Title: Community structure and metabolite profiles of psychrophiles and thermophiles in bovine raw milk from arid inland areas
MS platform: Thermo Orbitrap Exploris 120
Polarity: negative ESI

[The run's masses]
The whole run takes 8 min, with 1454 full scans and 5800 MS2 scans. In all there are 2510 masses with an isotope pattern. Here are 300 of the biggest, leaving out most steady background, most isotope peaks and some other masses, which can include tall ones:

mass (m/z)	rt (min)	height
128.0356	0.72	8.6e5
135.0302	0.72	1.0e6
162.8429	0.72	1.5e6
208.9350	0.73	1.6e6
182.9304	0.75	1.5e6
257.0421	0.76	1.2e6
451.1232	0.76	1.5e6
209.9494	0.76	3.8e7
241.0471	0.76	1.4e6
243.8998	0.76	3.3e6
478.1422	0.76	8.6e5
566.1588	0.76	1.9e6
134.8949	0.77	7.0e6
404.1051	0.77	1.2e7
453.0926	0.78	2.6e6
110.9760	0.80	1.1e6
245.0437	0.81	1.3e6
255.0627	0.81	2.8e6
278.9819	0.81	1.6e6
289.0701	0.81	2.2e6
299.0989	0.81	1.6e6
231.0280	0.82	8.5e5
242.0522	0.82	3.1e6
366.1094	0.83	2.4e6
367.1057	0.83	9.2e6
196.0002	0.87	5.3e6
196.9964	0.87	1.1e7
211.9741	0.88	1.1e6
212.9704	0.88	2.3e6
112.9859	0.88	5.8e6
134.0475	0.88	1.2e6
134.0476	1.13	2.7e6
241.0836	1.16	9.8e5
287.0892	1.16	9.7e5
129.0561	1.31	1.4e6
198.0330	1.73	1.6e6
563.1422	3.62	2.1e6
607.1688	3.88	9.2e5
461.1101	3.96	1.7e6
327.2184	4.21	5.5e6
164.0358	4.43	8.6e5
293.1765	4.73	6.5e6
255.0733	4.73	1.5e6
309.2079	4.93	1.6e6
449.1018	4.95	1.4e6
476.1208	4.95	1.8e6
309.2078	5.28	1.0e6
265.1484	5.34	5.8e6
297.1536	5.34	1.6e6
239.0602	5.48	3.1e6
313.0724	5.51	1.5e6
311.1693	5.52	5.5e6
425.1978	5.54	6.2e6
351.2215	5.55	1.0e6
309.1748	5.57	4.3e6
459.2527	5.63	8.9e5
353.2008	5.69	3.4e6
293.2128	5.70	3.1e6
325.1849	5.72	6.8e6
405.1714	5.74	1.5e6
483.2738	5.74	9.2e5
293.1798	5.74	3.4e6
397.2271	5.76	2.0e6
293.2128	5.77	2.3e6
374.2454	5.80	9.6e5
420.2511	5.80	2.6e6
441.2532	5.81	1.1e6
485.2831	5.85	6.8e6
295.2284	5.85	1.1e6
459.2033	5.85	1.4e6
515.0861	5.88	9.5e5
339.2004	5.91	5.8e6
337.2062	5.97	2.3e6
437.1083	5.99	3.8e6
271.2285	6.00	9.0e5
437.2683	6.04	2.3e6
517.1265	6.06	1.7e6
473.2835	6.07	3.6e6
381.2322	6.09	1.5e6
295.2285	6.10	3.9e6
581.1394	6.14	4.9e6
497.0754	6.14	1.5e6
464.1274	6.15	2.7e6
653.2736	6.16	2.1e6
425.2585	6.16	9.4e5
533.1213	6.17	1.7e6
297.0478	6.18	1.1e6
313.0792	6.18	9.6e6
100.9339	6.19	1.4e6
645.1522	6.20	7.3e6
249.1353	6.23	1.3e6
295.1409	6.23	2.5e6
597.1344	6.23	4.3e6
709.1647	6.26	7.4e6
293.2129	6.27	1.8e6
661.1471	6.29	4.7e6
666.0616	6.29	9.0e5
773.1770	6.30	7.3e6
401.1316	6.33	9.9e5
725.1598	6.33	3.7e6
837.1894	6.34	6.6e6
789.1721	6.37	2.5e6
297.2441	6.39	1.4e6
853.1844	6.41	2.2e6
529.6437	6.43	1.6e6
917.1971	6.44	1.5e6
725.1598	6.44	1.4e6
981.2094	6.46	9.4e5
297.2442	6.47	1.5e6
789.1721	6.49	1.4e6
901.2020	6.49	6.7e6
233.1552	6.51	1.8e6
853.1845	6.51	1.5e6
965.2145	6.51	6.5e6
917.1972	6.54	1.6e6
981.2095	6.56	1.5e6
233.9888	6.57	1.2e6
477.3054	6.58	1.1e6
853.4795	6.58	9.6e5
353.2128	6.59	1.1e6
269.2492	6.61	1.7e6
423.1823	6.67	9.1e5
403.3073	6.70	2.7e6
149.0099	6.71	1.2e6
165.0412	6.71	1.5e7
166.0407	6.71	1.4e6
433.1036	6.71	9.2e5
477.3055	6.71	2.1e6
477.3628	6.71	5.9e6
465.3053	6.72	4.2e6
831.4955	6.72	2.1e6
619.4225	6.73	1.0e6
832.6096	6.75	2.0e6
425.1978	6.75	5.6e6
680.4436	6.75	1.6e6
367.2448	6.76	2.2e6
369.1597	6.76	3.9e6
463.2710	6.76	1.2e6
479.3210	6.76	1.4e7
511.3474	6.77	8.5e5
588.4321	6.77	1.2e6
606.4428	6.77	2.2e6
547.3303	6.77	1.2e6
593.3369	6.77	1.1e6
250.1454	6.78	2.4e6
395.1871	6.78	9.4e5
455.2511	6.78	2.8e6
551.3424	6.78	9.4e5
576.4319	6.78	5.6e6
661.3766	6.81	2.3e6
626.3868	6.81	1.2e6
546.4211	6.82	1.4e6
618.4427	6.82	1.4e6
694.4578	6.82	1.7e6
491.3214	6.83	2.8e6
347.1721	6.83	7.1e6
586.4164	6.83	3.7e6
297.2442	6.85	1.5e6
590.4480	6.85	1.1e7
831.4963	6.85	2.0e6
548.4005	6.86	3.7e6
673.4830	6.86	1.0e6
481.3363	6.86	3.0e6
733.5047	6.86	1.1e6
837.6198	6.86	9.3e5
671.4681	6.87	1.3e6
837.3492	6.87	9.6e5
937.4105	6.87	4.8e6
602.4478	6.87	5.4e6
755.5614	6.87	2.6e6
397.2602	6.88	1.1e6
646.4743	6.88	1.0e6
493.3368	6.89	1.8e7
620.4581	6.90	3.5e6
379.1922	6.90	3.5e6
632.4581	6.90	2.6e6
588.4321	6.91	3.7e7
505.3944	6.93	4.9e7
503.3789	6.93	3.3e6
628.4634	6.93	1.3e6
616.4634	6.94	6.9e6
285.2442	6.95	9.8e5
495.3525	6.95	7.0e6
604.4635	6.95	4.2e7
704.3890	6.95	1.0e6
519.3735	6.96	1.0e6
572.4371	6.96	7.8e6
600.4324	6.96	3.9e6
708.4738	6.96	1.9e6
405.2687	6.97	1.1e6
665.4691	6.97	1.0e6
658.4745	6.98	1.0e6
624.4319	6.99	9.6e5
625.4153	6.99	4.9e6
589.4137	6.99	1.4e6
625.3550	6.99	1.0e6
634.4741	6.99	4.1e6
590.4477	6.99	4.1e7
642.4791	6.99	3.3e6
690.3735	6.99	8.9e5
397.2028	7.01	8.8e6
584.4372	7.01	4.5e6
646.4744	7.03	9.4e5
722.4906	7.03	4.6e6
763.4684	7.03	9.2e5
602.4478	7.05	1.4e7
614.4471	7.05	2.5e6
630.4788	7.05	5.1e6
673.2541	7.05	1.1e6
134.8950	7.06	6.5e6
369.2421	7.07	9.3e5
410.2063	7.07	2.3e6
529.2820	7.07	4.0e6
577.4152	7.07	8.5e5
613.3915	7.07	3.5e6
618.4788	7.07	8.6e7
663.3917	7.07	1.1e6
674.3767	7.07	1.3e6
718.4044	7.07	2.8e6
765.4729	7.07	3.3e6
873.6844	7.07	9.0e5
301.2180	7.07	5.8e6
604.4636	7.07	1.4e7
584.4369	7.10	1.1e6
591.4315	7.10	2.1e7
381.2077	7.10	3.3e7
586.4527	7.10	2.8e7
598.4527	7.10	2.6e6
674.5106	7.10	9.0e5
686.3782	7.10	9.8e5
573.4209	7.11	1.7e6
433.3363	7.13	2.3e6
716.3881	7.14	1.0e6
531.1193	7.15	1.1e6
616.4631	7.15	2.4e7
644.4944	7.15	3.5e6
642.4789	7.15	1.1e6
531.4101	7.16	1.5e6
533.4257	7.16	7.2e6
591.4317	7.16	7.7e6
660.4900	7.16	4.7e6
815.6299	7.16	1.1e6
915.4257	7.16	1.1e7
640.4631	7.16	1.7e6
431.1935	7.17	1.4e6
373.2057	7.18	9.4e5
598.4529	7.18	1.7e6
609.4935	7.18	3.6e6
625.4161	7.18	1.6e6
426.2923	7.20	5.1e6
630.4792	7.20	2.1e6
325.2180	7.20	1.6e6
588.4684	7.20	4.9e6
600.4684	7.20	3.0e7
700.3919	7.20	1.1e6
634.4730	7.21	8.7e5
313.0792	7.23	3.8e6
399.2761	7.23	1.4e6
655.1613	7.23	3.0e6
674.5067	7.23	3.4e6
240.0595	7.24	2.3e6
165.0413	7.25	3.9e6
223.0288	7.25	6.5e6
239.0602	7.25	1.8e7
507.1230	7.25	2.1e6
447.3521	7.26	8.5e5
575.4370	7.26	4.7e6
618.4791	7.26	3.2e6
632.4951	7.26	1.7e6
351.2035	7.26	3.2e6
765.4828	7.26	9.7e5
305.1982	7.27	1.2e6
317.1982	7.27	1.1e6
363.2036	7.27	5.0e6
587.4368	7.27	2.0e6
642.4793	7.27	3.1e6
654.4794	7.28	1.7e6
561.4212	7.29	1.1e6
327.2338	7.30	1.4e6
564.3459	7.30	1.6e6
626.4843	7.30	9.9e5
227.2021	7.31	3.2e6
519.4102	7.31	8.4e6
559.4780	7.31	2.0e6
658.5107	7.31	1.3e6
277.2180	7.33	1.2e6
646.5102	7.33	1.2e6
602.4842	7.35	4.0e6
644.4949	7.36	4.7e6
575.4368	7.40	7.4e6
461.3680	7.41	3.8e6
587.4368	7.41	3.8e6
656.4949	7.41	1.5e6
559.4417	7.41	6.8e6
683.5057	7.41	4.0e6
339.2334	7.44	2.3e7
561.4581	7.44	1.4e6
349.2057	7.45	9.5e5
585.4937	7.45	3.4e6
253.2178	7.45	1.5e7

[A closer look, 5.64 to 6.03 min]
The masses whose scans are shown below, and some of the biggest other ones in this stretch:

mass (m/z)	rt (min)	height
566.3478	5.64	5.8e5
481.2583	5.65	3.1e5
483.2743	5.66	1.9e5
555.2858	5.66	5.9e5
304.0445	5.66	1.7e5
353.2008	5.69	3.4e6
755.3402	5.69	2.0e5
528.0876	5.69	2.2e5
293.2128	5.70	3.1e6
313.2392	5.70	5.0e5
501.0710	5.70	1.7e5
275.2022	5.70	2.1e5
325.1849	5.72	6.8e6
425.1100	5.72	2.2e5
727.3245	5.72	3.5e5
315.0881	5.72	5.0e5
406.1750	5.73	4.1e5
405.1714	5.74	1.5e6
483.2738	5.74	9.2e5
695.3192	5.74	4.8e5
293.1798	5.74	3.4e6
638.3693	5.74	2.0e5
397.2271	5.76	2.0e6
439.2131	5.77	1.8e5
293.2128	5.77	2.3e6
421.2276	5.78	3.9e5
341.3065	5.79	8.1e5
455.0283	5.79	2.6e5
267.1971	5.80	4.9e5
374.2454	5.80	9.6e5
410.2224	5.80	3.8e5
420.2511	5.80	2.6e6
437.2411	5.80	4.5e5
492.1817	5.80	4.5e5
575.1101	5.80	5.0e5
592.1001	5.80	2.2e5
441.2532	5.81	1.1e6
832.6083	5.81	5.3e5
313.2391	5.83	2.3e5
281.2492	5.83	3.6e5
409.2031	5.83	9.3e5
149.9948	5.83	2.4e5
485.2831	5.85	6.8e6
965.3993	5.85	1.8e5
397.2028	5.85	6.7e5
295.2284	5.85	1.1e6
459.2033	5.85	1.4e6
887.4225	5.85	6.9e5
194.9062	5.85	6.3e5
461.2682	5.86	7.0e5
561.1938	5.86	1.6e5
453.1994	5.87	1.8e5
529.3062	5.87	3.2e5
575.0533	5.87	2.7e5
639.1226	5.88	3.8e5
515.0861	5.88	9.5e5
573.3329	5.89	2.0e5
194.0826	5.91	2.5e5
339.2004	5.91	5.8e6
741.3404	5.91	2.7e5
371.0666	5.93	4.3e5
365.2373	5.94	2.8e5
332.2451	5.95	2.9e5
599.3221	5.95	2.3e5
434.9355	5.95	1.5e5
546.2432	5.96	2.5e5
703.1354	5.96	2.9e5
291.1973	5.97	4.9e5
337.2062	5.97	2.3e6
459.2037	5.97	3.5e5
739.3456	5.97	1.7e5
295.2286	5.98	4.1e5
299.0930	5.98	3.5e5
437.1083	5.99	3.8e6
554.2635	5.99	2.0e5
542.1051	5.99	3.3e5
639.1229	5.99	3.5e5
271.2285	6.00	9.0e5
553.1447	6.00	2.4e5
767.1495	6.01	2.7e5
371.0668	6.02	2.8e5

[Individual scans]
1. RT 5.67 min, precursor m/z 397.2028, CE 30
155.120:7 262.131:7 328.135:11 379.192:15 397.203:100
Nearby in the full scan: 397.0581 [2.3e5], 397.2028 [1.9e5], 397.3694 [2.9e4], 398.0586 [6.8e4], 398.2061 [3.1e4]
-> Ion formula probably C24H29O5-. A better scan would help confirm this. The spectrum may be mixed.

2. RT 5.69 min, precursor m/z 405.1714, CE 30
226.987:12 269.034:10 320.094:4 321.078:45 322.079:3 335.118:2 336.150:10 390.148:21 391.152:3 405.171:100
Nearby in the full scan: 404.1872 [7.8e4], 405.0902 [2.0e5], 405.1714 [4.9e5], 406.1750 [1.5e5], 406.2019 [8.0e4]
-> Likely formula C25H26O5 ([M-H]-, ion C25H25O5-). Confidence 0.84. Class: Benzene and substituted derivatives.
Assigned peaks:
  321.078 C19H13O5-
  390.148 C24H22O5-•
  405.171 precursor
Structure candidates for C25H26O5 [M-H]-, most likely first:
  5% COc1cc(-c2ccc(OCC=C(C)C)c(O)c2)c(C)c(O)c1-c1ccc(O)cc1
  5% COc1cc(-c2ccc(OCC=C(C)C)c(O)c2)c(OC)cc1-c1ccc(O)cc1
  4% 4''-Deoxyterprenin, COc1cc(-c2ccccc2)c(OC)c(O)c1-c1ccc(OCC=C(C)C)c(O)c1
  4% 4''-Deoxyisoterprenin, COc1cc(-c2ccccc2)c(OC)c(O)c1-c1ccc(O)c(OCC=C(C)C)c1
  4% COc1cc(-c2ccc(OCC=C(C)C)cc2)c(OC)c(O)c1-c1ccc(O)cc1
  78% none of these

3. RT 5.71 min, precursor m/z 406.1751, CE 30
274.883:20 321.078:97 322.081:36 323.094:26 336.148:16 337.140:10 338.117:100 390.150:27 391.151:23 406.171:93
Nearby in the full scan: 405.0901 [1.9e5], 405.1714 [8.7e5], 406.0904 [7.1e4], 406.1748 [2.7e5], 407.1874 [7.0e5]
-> Likely formula C25H26O5 ([M-H]-, ion C25H25O5-). What was isolated is the M+1 isotope of that ion. Confidence 0.80.

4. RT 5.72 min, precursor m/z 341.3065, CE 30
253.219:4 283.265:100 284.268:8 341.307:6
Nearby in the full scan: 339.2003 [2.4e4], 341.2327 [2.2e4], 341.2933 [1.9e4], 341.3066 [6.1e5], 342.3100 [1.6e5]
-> Likely formula C21H42O3 ([M-H]-, ion C21H41O3-). Confidence 0.75.
Assigned peaks:
  283.265 C18H35O2-
  341.307 precursor
Structure candidates for C21H42O3 [M-H]-, most likely first:
  16% Propylene glycol monostearate, CCCCCCCCCCCCCCCCCC(=O)OCC(C)O
  84% none of these

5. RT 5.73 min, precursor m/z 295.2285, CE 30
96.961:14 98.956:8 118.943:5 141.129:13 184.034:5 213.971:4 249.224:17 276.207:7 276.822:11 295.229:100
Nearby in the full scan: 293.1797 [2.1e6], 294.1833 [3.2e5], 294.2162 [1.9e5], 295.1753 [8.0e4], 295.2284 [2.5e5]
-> Ion formula probably C18H31O3-.

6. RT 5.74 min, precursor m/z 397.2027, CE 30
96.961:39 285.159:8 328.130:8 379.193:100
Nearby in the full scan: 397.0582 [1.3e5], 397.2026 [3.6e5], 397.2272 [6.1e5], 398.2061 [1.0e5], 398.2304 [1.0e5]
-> Likely formula C24H30O5 ([M-H]-, ion C24H29O5-). Confidence 0.71. The spectrum may be mixed.
Assigned peaks:
  379.193 C24H27O4-

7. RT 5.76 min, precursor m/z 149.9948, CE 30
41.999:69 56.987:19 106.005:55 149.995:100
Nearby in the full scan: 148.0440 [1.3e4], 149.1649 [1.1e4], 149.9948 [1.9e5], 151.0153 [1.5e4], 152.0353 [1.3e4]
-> Ion formula probably C5N3O3-.

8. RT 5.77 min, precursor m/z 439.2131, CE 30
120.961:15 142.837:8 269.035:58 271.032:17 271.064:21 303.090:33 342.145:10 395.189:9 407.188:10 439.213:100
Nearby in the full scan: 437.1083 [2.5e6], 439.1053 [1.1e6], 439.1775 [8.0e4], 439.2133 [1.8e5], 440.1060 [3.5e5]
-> Ion formula probably C26H31O6-. A better scan would help confirm this. The spectrum may be mixed.

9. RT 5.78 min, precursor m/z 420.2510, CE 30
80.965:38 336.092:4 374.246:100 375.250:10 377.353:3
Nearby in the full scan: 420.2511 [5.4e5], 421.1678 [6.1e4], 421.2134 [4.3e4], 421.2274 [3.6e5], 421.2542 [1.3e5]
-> Ion formula C22H34N3O5-; adduct and structure open. A better scan would help confirm this. Confidence 0.96.
Assigned peaks:
  374.246 C21H32N3O3-

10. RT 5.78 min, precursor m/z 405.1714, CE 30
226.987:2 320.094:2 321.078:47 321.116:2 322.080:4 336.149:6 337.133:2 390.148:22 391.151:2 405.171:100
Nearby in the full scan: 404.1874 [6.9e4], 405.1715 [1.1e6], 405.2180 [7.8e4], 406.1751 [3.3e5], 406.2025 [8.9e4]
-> Likely formula C25H26O5 ([M-H]-, ion C25H25O5-). Confidence 0.85. Class: Benzene and substituted derivatives.
Assigned peaks:
  321.078 C19H13O5-
  390.148 C24H22O5-•
  405.171 precursor
Structure candidates for C25H26O5 [M-H]-, most likely first:
  5% COc1cc(-c2ccc(OCC=C(C)C)c(O)c2)c(C)c(O)c1-c1ccc(O)cc1
  5% COc1cc(-c2ccc(OCC=C(C)C)c(O)c2)c(OC)cc1-c1ccc(O)cc1
  4% 4''-Deoxyterprenin, COc1cc(-c2ccccc2)c(OC)c(O)c1-c1ccc(OCC=C(C)C)c(O)c1
  4% 4''-Deoxyisoterprenin, COc1cc(-c2ccccc2)c(OC)c(O)c1-c1ccc(O)c(OCC=C(C)C)c1
  4% COc1cc(-c2ccc(OCC=C(C)C)cc2)c(OC)c(O)c1-c1ccc(O)cc1
  78% none of these

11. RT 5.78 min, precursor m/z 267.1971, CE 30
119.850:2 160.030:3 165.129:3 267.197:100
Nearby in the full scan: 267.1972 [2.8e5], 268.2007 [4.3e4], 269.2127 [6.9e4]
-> Ion formula C16H27O3-; adduct and structure open.

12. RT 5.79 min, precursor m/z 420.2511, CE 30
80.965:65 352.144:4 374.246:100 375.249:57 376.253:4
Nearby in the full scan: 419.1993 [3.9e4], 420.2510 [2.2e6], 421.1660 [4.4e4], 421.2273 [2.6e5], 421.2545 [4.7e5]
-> Ion formula C22H34N3O5-; adduct and structure open. A better scan would help confirm this.

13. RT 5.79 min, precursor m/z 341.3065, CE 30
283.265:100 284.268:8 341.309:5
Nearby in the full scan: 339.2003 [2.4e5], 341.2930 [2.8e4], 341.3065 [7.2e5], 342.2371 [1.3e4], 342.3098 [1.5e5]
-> Likely formula C21H42O3 ([M-H]-, ion C21H41O3-). Confidence 1.00. Class: Fatty Acyls.
Assigned peaks:
  283.265 C18H35O2-
  341.309 precursor

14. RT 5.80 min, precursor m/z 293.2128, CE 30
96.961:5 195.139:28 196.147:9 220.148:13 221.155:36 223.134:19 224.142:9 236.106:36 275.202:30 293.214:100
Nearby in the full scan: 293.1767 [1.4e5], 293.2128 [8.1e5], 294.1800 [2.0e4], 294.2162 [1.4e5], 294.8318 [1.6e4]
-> A weak lead: FA 18:3;O, C18H30O3, [M-H]-. A better scan would help confirm this. Confidence 0.59.
Assigned peaks:
  195.139 C12H19O2-
  220.148 C14H20O2-•
  221.155 C14H21O2-
  223.134 C13H19O3-
  224.142 C13H20O3-•
  275.202 C18H27O2-
  293.214 precursor

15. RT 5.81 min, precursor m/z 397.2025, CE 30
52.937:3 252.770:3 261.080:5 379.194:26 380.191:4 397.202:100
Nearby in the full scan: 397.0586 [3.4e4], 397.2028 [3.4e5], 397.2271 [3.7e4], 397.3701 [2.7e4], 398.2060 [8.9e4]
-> Likely formula C24H30O5 ([M-H]-, ion C24H29O5-).

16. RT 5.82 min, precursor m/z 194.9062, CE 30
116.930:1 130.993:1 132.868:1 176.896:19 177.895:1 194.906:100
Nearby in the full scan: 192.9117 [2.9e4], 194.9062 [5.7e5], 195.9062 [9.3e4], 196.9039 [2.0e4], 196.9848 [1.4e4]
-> Reads as inorganic or metal-containing ion. Confidence 0.80.

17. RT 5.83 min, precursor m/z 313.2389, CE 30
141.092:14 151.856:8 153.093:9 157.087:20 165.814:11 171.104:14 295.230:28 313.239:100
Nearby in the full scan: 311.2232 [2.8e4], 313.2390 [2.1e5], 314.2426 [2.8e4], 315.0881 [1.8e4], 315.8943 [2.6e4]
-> Ion formula C18H33O4-; adduct and structure open.

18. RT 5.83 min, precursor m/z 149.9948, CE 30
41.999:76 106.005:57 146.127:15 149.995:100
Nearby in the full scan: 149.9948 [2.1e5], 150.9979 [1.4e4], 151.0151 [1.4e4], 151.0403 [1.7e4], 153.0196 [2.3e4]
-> Ion formula probably C5N3O3-.

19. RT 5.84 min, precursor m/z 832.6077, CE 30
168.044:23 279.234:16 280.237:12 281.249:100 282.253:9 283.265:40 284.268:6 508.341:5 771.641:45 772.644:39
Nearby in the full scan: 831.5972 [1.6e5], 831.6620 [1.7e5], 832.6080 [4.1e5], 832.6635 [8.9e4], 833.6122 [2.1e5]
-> [M+HCOO]- of PC 36:1, C44H86NO8P. Confidence 0.98.
Assigned peaks:
  168.044 C4H11NO4P-
  279.234 C18H31O2-
  281.249 C18H33O2-
  283.265 C18H35O2-
  508.341 C25H51NO7P-

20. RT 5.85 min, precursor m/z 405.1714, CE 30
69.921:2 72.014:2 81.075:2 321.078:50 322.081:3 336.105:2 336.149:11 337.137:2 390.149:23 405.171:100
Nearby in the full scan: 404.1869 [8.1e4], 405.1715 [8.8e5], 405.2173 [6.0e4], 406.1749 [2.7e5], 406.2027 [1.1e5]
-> Likely formula C25H26O5 ([M-H]-, ion C25H25O5-). Confidence 0.85. Class: Benzene and substituted derivatives.
Assigned peaks:
  321.078 C19H13O5-
  390.149 C24H22O5-•
  405.171 precursor
Structure candidates for C25H26O5 [M-H]-, most likely first:
  5% COc1cc(-c2ccc(OCC=C(C)C)c(O)c2)c(C)c(O)c1-c1ccc(O)cc1
  5% COc1cc(-c2ccc(OCC=C(C)C)c(O)c2)c(OC)cc1-c1ccc(O)cc1
  4% 4''-Deoxyterprenin, COc1cc(-c2ccccc2)c(OC)c(O)c1-c1ccc(OCC=C(C)C)c(O)c1
  4% 4''-Deoxyisoterprenin, COc1cc(-c2ccccc2)c(OC)c(O)c1-c1ccc(O)c(OCC=C(C)C)c1
  4% COc1cc(-c2ccc(OCC=C(C)C)cc2)c(OC)c(O)c1-c1ccc(O)cc1
  78% none of these

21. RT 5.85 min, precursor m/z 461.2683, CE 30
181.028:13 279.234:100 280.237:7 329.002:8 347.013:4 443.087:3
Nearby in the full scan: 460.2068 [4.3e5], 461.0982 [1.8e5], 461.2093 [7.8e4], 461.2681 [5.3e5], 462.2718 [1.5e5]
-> Likely formula C23H43O7P ([M-H]-, ion C23H42O7P-). Confidence 0.97.
Assigned peaks:
  181.028 C5H10O5P-
  279.234 C18H31O2-
Structure candidates for C23H43O7P [M-H]-, most likely first:
  50% CCCCCC=CCC=CCCCCCCCC(=O)OCC(O)COP(=O)(O)OCC
  4% CCCCCC=CCC=CCCCCCCCC(=O)OC(CO)COP(=O)(O)OCC (in silico)
  46% none of these

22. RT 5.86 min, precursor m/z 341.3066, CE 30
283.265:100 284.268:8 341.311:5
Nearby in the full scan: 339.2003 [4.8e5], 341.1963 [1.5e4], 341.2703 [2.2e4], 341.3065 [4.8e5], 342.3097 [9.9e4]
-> Likely formula C21H42O3 ([M-H]-, ion C21H41O3-). Confidence 0.75. Class: Fatty Acyls.
Assigned peaks:
  283.265 C18H35O2-
  341.311 precursor
Structure candidates for C21H42O3 [M-H]-, most likely first:
  16% Propylene glycol monostearate, CCCCCCCCCCCCCCCCCC(=O)OCC(C)O
  84% none of these

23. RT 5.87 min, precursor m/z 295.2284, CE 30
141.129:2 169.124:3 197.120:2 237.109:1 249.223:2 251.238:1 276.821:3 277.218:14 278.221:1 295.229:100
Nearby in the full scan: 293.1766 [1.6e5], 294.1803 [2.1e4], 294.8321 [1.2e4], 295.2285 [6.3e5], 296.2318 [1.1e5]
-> Ion formula C18H31O3-; adduct and structure open. Confidence 1.00. Class: Fatty Acyls.
Assigned peaks:
  141.129 C9H17O-
  169.124 C10H17O2-
  249.223 C17H29O-
  251.238 C17H31O-
  277.218 C18H29O2-
  295.229 precursor

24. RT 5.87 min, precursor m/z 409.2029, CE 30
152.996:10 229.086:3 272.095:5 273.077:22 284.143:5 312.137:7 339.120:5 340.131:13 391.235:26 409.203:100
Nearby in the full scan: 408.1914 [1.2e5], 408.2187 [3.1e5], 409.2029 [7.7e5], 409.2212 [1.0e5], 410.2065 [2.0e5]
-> Ion formula probably C25H29O5-.

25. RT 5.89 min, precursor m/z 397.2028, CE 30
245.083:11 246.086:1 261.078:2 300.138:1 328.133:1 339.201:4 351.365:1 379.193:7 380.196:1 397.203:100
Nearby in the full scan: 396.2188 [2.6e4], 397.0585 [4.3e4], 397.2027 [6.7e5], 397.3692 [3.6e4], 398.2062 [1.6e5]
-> Ion formula probably C24H29O5-. A better scan would help confirm this. Confidence 0.87.
Assigned peaks:
  245.083 C14H13O4-
  261.078 C14H13O5-
  379.193 C24H27O4-
  397.203 precursor

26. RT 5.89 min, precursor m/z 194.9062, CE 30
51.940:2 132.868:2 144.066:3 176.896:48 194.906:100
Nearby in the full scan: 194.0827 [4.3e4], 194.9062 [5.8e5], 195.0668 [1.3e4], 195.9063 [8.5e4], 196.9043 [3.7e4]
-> Reads as inorganic or metal-containing ion. Confidence 0.65.

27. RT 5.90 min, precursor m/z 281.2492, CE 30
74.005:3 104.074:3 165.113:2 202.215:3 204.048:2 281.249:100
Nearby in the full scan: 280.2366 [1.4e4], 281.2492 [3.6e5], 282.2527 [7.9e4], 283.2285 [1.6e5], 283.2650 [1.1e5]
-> Ion formula probably C18H33O2-. May be an in-source fragment.

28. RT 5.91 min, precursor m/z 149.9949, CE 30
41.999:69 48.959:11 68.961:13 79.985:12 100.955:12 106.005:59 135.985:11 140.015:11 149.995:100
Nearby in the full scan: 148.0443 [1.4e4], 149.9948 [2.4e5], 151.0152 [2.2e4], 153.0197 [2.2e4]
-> Ion formula probably C5N3O3-.

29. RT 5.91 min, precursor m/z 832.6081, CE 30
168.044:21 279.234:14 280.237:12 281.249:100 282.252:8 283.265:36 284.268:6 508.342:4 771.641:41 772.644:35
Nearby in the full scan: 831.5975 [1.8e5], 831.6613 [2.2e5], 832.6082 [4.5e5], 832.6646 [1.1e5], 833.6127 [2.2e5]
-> [M+HCOO]- of PC 36:1, C44H86NO8P. Confidence 0.98.
Assigned peaks:
  168.044 C4H11NO4P-
  279.234 C18H31O2-
  281.249 C18H33O2-
  283.265 C18H35O2-
  508.342 C25H51NO7P-

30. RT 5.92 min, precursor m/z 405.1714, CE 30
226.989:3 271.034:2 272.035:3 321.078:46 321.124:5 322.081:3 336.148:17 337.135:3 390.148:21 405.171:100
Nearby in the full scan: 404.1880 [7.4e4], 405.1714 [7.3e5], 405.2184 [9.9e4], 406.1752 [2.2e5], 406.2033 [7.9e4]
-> Likely formula C25H26O5 ([M-H]-, ion C25H25O5-). Confidence 0.87.
Assigned peaks:
  321.078 C19H13O5-
  390.148 C24H22O5-•
  405.171 precursor
Structure candidates for C25H26O5 [M-H]-, most likely first:
  5% COc1cc(-c2ccc(OCC=C(C)C)c(O)c2)c(C)c(O)c1-c1ccc(O)cc1
  5% COc1cc(-c2ccc(OCC=C(C)C)c(O)c2)c(OC)cc1-c1ccc(O)cc1
  4% 4''-Deoxyterprenin, COc1cc(-c2ccccc2)c(OC)c(O)c1-c1ccc(OCC=C(C)C)c(O)c1
  4% 4''-Deoxyisoterprenin, COc1cc(-c2ccccc2)c(OC)c(O)c1-c1ccc(O)c(OCC=C(C)C)c1
  4% COc1cc(-c2ccc(OCC=C(C)C)cc2)c(OC)c(O)c1-c1ccc(O)cc1
  78% none of these

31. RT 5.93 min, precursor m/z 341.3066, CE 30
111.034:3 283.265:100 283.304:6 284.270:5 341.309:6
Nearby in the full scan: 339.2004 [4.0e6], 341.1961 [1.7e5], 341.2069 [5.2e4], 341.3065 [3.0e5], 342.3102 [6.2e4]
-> Likely formula C21H42O3 ([M-H]-, ion C21H41O3-). Confidence 0.81. Class: Fatty Acyls.
Assigned peaks:
  283.265 C18H35O2-
  341.309 precursor
Structure candidates for C21H42O3 [M-H]-, most likely first:
  41% Propylene glycol monostearate, CCCCCCCCCCCCCCCCCC(=O)OCC(C)O
  59% none of these

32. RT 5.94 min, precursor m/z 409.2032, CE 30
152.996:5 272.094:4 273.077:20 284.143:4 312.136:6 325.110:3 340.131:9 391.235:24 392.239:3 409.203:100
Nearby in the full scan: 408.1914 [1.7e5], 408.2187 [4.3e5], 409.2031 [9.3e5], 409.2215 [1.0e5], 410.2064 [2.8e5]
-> Ion formula probably C25H29O5-.

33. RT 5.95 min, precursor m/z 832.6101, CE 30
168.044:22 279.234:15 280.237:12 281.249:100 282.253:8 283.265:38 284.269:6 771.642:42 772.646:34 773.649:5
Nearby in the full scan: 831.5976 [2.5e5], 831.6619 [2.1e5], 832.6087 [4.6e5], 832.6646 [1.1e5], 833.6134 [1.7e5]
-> [M+HCOO]- of PC 36:1, C44H86NO8P. Confidence 0.98.
Assigned peaks:
  168.044 C4H11NO4P-
  279.234 C18H31O2-
  281.249 C18H33O2-
  283.265 C18H35O2-

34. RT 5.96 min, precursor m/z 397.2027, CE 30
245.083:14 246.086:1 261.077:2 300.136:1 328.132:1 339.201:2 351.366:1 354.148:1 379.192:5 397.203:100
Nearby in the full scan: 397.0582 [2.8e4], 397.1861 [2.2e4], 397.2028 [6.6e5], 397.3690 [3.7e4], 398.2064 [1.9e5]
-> Ion formula probably C24H29O5-. A better scan would help confirm this. Confidence 0.87.
Assigned peaks:
  245.083 C14H13O4-
  261.077 C14H13O5-
  379.192 C24H27O4-
  397.203 precursor

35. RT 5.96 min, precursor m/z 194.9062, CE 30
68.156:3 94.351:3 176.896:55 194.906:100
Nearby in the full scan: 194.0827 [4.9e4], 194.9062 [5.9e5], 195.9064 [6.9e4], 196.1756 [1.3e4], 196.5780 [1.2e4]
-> Reads as inorganic or metal-containing ion. A better scan would help confirm this. Confidence 0.78.

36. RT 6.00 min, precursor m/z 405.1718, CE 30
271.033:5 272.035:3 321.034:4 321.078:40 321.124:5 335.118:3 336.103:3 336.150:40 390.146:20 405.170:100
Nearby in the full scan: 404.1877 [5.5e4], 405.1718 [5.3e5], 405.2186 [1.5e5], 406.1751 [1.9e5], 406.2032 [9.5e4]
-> Likely formula C25H26O5 ([M-H]-, ion C25H25O5-).

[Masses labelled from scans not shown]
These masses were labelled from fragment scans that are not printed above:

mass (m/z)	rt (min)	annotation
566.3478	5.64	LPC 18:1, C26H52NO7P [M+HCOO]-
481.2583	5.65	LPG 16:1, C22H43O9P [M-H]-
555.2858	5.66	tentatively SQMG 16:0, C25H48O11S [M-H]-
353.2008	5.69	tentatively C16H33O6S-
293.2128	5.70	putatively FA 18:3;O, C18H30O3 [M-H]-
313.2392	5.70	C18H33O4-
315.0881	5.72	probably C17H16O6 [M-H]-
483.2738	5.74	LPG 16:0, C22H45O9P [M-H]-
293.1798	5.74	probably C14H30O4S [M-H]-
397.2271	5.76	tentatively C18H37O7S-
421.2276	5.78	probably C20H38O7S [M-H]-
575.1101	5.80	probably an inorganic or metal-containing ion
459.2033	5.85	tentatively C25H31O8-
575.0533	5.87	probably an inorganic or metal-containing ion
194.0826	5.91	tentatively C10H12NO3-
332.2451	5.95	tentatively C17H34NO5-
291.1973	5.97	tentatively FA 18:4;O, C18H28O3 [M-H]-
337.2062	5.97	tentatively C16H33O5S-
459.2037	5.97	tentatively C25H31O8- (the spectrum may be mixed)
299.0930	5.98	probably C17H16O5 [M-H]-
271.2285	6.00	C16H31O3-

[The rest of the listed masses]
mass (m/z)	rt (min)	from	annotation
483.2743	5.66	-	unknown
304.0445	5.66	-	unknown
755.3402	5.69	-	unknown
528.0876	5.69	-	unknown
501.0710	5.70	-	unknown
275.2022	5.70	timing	probably [M-H-H2O]- of the molecule that gives 293.2128 (putatively FA 18:3;O)
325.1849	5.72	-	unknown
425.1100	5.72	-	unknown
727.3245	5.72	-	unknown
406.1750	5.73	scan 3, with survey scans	probably an isotope peak of 405.1714
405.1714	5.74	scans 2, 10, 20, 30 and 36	probably C25H26O5 [M-H]-
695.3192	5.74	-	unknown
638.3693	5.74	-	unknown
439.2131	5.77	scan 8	tentatively C26H31O6- (the spectrum may be mixed)
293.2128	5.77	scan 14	tentatively FA 18:3;O, C18H30O3 [M-H]-
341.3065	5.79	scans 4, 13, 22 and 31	probably C21H42O3 [M-H]-
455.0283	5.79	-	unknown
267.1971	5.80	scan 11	probably C16H27O3-
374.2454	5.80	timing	probably [M-H]- of the molecule that gives 420.2511 (C21H33N3O3)
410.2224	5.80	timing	probably [M+Cl]- of the molecule that gives 420.2511 (C21H33N3O3)
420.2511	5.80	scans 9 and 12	probably C22H34N3O5-, which with 374.2454, 410.2224 and 437.2411 fits [M+HCOO]- of C21H33N3O3
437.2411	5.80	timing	probably [M+NO3]- of the molecule that gives 420.2511 (C21H33N3O3)
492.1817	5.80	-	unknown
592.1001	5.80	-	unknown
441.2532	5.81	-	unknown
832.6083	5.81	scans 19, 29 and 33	PC 36:1, C44H86NO8P [M+HCOO]-
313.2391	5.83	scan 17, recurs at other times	probably C18H33O4- (perhaps background, or a peak's tail)
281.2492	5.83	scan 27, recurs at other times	tentatively C18H33O2- (perhaps background, or a peak's tail)
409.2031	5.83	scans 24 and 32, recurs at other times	tentatively C25H29O5- (perhaps background, or a peak's tail)
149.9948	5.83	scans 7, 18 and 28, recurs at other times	tentatively C5N3O3- (perhaps background, or a peak's tail)
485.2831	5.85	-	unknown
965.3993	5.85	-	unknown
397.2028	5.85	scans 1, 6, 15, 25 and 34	probably C24H30O5 [M-H]- (the spectrum may be mixed)
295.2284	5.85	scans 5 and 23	tentatively C18H31O3-
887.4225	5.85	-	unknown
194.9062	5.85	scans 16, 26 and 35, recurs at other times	probably an inorganic or metal-containing ion (perhaps background, or a peak's tail)
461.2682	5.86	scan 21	probably C23H43O7P [M-H]-
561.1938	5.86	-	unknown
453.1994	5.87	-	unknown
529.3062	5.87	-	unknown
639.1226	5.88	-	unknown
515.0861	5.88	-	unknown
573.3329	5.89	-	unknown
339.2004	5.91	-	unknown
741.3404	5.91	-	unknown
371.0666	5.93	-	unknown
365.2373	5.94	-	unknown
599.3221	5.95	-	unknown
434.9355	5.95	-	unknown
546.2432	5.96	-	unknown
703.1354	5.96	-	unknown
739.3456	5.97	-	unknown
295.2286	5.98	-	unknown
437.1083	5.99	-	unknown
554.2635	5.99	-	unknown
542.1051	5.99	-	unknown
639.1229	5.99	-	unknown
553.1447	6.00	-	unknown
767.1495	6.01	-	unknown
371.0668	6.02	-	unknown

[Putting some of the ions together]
- At 5.70 min, 2 masses probably come from one molecule, putatively FA 18:3;O (C18H30O3): 293.2128 [M-H]- and 275.2022 [M-H-H2O]-.
- At 5.80 min, 4 masses probably come from one molecule, C21H33N3O3: 420.2511 [M+HCOO]-, 374.2454 [M-H]-, 410.2224 [M+Cl]- and 437.2411 [M+NO3]-.